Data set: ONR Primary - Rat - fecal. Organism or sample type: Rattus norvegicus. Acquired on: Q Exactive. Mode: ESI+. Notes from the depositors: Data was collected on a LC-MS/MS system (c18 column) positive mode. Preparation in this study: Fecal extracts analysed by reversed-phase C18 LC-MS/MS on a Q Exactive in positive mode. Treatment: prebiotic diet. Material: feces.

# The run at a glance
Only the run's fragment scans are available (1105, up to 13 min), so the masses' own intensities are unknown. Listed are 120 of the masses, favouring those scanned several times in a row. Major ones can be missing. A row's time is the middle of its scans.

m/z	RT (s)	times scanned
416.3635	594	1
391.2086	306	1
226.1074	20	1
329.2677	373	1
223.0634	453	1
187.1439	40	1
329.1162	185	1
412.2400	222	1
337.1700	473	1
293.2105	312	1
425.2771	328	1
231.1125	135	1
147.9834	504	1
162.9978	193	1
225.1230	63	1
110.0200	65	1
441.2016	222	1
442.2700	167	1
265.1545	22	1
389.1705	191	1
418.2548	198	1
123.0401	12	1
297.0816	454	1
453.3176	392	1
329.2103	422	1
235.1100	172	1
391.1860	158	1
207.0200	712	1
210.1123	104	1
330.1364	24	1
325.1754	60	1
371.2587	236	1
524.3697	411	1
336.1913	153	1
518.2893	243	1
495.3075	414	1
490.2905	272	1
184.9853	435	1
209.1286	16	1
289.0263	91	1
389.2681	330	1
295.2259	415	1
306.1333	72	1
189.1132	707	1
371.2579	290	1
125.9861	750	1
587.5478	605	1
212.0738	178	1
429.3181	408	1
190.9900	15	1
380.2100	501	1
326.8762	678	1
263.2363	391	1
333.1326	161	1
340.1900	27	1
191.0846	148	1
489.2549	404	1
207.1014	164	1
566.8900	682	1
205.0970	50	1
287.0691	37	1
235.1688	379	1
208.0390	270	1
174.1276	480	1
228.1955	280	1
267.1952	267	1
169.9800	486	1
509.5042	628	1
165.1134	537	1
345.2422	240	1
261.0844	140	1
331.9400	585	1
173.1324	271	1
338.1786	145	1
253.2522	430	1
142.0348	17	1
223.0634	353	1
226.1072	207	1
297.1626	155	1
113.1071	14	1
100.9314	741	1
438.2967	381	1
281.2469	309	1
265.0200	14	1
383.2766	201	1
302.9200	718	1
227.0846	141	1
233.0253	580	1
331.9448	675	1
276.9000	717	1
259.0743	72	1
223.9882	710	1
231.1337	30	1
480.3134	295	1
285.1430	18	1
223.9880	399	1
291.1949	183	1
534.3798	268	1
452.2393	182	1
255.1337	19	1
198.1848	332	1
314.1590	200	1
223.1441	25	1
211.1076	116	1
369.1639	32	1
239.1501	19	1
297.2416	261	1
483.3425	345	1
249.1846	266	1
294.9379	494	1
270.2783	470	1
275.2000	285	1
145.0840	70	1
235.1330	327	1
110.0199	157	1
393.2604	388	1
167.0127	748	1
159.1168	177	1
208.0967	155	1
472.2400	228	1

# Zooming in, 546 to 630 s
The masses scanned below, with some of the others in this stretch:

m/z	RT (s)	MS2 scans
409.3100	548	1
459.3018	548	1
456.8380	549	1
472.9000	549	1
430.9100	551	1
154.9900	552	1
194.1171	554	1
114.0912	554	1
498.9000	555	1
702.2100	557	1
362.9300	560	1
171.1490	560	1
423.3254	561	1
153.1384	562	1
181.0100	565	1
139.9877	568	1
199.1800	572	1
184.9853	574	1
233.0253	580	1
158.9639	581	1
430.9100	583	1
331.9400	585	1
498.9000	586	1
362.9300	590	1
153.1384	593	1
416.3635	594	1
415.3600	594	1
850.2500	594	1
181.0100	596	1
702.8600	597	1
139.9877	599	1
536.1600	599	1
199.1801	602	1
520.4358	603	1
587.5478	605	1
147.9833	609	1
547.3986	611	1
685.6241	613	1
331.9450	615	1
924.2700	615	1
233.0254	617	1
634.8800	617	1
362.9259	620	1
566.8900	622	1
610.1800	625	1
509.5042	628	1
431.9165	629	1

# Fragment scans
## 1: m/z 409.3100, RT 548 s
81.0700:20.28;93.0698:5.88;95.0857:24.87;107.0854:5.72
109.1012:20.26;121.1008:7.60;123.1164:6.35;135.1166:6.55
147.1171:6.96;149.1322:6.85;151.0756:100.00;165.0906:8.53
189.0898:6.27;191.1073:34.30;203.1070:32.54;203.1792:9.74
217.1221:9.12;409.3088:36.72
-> The ion is C28H41O2+. Likely class: Prenol lipids.
Fragment ions: 409.3088 precursor | 217.1221 C14H17O2+ | 203.1792 C15H23+ | 203.1070 C13H15O2+ | 191.1073 C12H15O2+ | 165.0906 C10H13O2+ | 151.0756 C9H11O2+ | 149.1322 C11H17+ | 147.1171 C11H15+ | 135.1166 C10H15+ | 123.1164 C9H15+ | 121.1008 C9H13+ | 109.1012 C8H13+ | 107.0854 C8H11+ | 95.0857 C7H11+ | 93.0698 C7H9+ | 81.0700 C6H9+
Possible structures for C28H42O3 [M+H-H2O]+ (probability): 0.13 13'-Hydroxy-gamma-tocotrienol, CC(=CCCC(C)=CCCC(C)=CCCC1(C)CCc2cc(O)c(C)c(C)c2O1)CO | 0.87 none of these

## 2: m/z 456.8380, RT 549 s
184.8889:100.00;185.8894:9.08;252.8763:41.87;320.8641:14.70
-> Reads as inorganic or metal-containing ion.

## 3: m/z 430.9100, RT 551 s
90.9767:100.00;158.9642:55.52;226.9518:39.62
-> Reads as salt cluster ion.

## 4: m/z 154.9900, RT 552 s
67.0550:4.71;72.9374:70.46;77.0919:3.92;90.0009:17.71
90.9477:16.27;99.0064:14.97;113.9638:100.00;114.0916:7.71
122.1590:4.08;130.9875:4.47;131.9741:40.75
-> Reads as inorganic or metal-containing ion.

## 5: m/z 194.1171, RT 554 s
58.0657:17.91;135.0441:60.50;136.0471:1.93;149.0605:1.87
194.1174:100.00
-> Tentatively (4-carboxyphenyl)methyl-trimethylazanium, C[N+](C)(C)Cc1ccc(C(=O)O)cc1 or a related isomer (C11H16NO2, [M]+).
Fragment ions: 194.1174 precursor | 135.0441 C8H7O2+ (loss of C3H9N) | 58.0657 C3H8N+
Possible structures for C11H16NO2 [M]+ (probability): 0.35 (4-carboxyphenyl)methyl-trimethylazanium, C[N+](C)(C)Cc1ccc(C(=O)O)cc1 | 0.06 (3-carboxyphenyl)methyl-trimethylazanium, C[N+](C)(C)Cc1cccc(C(=O)O)c1 | 0.59 none of these

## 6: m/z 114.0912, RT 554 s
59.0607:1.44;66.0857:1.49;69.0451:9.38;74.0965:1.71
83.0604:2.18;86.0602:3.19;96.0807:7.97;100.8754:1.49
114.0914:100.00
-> The ion is C6H12NO+.

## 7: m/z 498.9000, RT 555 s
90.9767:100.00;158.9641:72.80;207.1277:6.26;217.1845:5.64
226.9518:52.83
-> Reads as salt cluster ion.

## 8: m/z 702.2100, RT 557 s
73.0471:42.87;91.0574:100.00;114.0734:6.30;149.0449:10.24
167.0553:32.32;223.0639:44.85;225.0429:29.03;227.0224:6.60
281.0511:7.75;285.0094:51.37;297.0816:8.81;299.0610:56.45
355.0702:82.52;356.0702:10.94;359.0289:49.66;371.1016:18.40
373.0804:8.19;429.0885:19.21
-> Reads as siloxane background ion.

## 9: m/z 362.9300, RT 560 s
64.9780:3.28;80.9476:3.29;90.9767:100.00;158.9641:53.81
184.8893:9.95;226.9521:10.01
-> Reads as salt cluster ion.

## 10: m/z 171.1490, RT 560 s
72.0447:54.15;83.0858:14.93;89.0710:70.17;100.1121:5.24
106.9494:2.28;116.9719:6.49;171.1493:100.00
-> [M+H]+ of C9H18N2O; best candidate, uncertain: 3-Cyclohexyl-1,1-dimethylurea, CN(C)C(=O)NC1CCCCC1.
Fragment ions: 171.1493 precursor | 100.1121 C6H14N+ (loss of C3H5NO) | 89.0710 C3H9N2O+ (loss of C6H10) | 83.0858 C6H11+ (loss of C3H8N2O) | 72.0447 C3H6NO+ (loss of C6H13N)
Possible structures for C9H18N2O [M+H]+ (probability): 0.58 3-Cyclohexyl-1,1-dimethylurea, CN(C)C(=O)NC1CCCCC1 | 0.42 none of these

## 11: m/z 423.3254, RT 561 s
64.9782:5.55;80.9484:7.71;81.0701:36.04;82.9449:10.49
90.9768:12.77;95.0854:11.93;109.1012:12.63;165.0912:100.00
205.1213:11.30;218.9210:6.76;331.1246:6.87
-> The ion is C29H43O2+. Likely class: Prenol lipids.
Fragment ions: 205.1213 C13H17O2+ | 165.0912 C10H13O2+ | 109.1012 C8H13+ | 95.0854 C7H11+ | 81.0701 C6H9+
Possible structures (probability): 0.18 CC(C)=CCCC(C)=CC=CC(C)=CCCC1(C)CCc2c(C)c(O)c(C)c(C)c2O1 as [M+H]+ | 0.18 Vatiquinone, CC(C)=CCCC(C)=CCCC(C)=CCCC(C)(O)CCC1=C(C)C(=O)C(C)=C(C)C1=O as [M+H-H2O]+ | 0.64 none of these

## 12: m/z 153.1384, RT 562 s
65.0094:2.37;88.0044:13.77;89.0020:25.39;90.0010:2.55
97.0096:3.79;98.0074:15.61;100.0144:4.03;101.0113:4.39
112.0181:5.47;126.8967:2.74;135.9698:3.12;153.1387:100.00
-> The ion is C9H17N2+. This ion alone may not settle the call.

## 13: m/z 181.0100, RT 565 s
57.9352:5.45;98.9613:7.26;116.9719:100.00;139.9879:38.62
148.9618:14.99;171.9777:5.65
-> Reads as inorganic or metal-containing ion.

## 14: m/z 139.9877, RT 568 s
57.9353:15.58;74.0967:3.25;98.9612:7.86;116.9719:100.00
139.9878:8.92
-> Reads as inorganic or metal-containing ion.

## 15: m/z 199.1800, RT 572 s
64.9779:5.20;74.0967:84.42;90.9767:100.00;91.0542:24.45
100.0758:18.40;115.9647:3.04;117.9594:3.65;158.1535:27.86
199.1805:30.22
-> Ion formula probably C11H23N2O+. Likely class: Organic carbonic acids and derivatives.
Fragment ions: 199.1805 precursor | 158.1535 C9H20NO+ (loss of C2H3N) | 100.0758 C5H10NO+ (loss of C6H13N) | 91.0542 C7H7+ | 74.0967 C4H12N+
Possible structures for C11H22N2O [M+H]+ (probability): 0.49 3-cyclohexyl-1,1-diethylurea, CCN(CC)C(=O)NC1CCCCC1 | 0.51 none of these

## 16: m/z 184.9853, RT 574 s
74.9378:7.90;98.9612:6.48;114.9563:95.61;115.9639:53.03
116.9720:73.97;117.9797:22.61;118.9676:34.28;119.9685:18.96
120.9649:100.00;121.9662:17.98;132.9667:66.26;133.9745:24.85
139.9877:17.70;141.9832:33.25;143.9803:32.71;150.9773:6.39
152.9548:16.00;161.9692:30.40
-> Reads as inorganic or metal-containing ion.

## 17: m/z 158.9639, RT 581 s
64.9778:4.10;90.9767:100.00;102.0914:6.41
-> Reads as salt cluster ion.

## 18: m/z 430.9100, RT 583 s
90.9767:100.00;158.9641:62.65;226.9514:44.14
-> Reads as salt cluster ion.

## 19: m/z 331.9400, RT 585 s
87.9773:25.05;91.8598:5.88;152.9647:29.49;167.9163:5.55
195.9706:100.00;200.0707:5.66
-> Reads as inorganic or metal-containing ion.

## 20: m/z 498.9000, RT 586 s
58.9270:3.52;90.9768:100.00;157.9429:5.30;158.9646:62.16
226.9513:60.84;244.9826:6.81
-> Reads as salt cluster ion.

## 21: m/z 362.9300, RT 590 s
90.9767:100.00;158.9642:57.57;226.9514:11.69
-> Reads as salt cluster ion.

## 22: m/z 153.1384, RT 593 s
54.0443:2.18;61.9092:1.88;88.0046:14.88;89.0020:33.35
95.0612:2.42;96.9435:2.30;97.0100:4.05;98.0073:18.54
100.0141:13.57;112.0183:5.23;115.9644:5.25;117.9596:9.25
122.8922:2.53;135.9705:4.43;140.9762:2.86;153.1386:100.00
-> Ion formula probably C9H17N2+. This scan alone may not settle the call.

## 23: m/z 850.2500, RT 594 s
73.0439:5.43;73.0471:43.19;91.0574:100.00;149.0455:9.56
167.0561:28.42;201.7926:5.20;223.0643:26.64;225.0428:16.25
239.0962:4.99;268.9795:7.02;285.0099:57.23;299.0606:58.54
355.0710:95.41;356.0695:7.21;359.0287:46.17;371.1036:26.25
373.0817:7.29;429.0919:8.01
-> Reads as siloxane background ion.

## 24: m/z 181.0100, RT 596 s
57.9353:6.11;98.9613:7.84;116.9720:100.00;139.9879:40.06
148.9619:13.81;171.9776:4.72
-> Reads as inorganic or metal-containing ion.

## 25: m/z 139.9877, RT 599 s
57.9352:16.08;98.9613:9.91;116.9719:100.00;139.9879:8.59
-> Reads as inorganic or metal-containing ion. This scan alone may not settle the call.

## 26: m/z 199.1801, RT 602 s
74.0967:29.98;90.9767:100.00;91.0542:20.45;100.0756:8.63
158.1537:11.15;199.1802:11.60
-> Ion formula probably C11H23N2O+. Some main peaks are unassigned, so the spectrum may be mixed.

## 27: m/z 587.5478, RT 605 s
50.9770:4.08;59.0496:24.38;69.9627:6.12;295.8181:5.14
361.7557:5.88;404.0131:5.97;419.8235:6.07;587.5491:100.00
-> Reads as inorganic or metal-containing ion.

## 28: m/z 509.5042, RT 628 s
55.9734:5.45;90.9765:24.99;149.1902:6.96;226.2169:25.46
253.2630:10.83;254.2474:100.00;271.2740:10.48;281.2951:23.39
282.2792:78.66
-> Ion C32H65N2O2+, likely [M+H]+ of C32H64N2O2; structure open. Likely class: Fatty Acyls.
Fragment ions: 282.2792 C18H36NO+ | 281.2951 C18H37N2+ | 271.2740 C16H35N2O+ | 254.2474 C16H32NO+ | 253.2630 C16H33N2+ | 226.2169 C14H28NO+
Possible structures for C32H64N2O2 [M+H]+ (probability): 0.50 N-[2-(tetradecanoylamino)ethyl]hexadecanamide, CCCCCCCCCCCCCCCC(=O)NCCNC(=O)CCCCCCCCCCCCC | 0.50 none of these

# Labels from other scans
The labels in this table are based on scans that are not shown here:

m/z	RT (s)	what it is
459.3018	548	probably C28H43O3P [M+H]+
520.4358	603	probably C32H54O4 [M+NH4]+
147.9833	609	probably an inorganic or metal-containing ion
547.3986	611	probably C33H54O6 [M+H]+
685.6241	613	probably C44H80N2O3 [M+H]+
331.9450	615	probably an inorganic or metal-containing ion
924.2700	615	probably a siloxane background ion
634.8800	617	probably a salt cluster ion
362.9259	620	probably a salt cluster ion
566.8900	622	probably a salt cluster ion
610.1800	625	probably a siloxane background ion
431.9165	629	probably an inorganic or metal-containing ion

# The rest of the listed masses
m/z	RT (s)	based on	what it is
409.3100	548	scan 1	C28H41O2+
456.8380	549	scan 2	probably an inorganic or metal-containing ion
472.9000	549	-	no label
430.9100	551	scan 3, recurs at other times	probably a salt cluster ion (perhaps background, or a peak's tail)
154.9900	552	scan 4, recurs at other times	probably an inorganic or metal-containing ion (perhaps background, or a peak's tail)
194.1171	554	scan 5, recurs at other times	tentatively (4-carboxyphenyl)methyl-trimethylazanium or an isomer, C11H16NO2 [M]+, usually a lab contaminant (perhaps background, or a peak's tail)
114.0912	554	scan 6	probably C6H12NO+
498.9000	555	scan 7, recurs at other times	probably a salt cluster ion (perhaps background, or a peak's tail)
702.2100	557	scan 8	probably a siloxane background ion
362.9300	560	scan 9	probably a salt cluster ion
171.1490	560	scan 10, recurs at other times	tentatively 3-Cyclohexyl-1,1-dimethylurea, C9H18N2O [M+H]+ (perhaps background, or a peak's tail)
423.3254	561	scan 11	C29H43O2+
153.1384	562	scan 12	probably C9H17N2+
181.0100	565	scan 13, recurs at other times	probably an inorganic or metal-containing ion (perhaps background, or a peak's tail)
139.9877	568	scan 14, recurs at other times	probably an inorganic or metal-containing ion (perhaps background, or a peak's tail)
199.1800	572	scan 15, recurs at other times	tentatively C11H23N2O+ (perhaps background, or a peak's tail)
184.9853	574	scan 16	probably an inorganic or metal-containing ion
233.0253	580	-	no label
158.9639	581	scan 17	probably a salt cluster ion
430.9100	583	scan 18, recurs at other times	probably a salt cluster ion (perhaps background, or a peak's tail)
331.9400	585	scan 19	probably an inorganic or metal-containing ion
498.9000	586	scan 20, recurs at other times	probably a salt cluster ion (perhaps background, or a peak's tail)
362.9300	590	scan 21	probably a salt cluster ion
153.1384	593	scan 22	tentatively C9H17N2+
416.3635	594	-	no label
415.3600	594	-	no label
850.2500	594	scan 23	probably a siloxane background ion
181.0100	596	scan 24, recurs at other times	probably an inorganic or metal-containing ion (perhaps background, or a peak's tail)
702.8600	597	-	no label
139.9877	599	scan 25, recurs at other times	probably an inorganic or metal-containing ion (perhaps background, or a peak's tail)
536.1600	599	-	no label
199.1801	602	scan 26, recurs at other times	tentatively C11H23N2O+ (the spectrum may be mixed) (perhaps background, or a peak's tail)
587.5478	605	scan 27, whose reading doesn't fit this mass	no label
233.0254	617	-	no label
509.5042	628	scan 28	probably C32H64N2O2 [M+H]+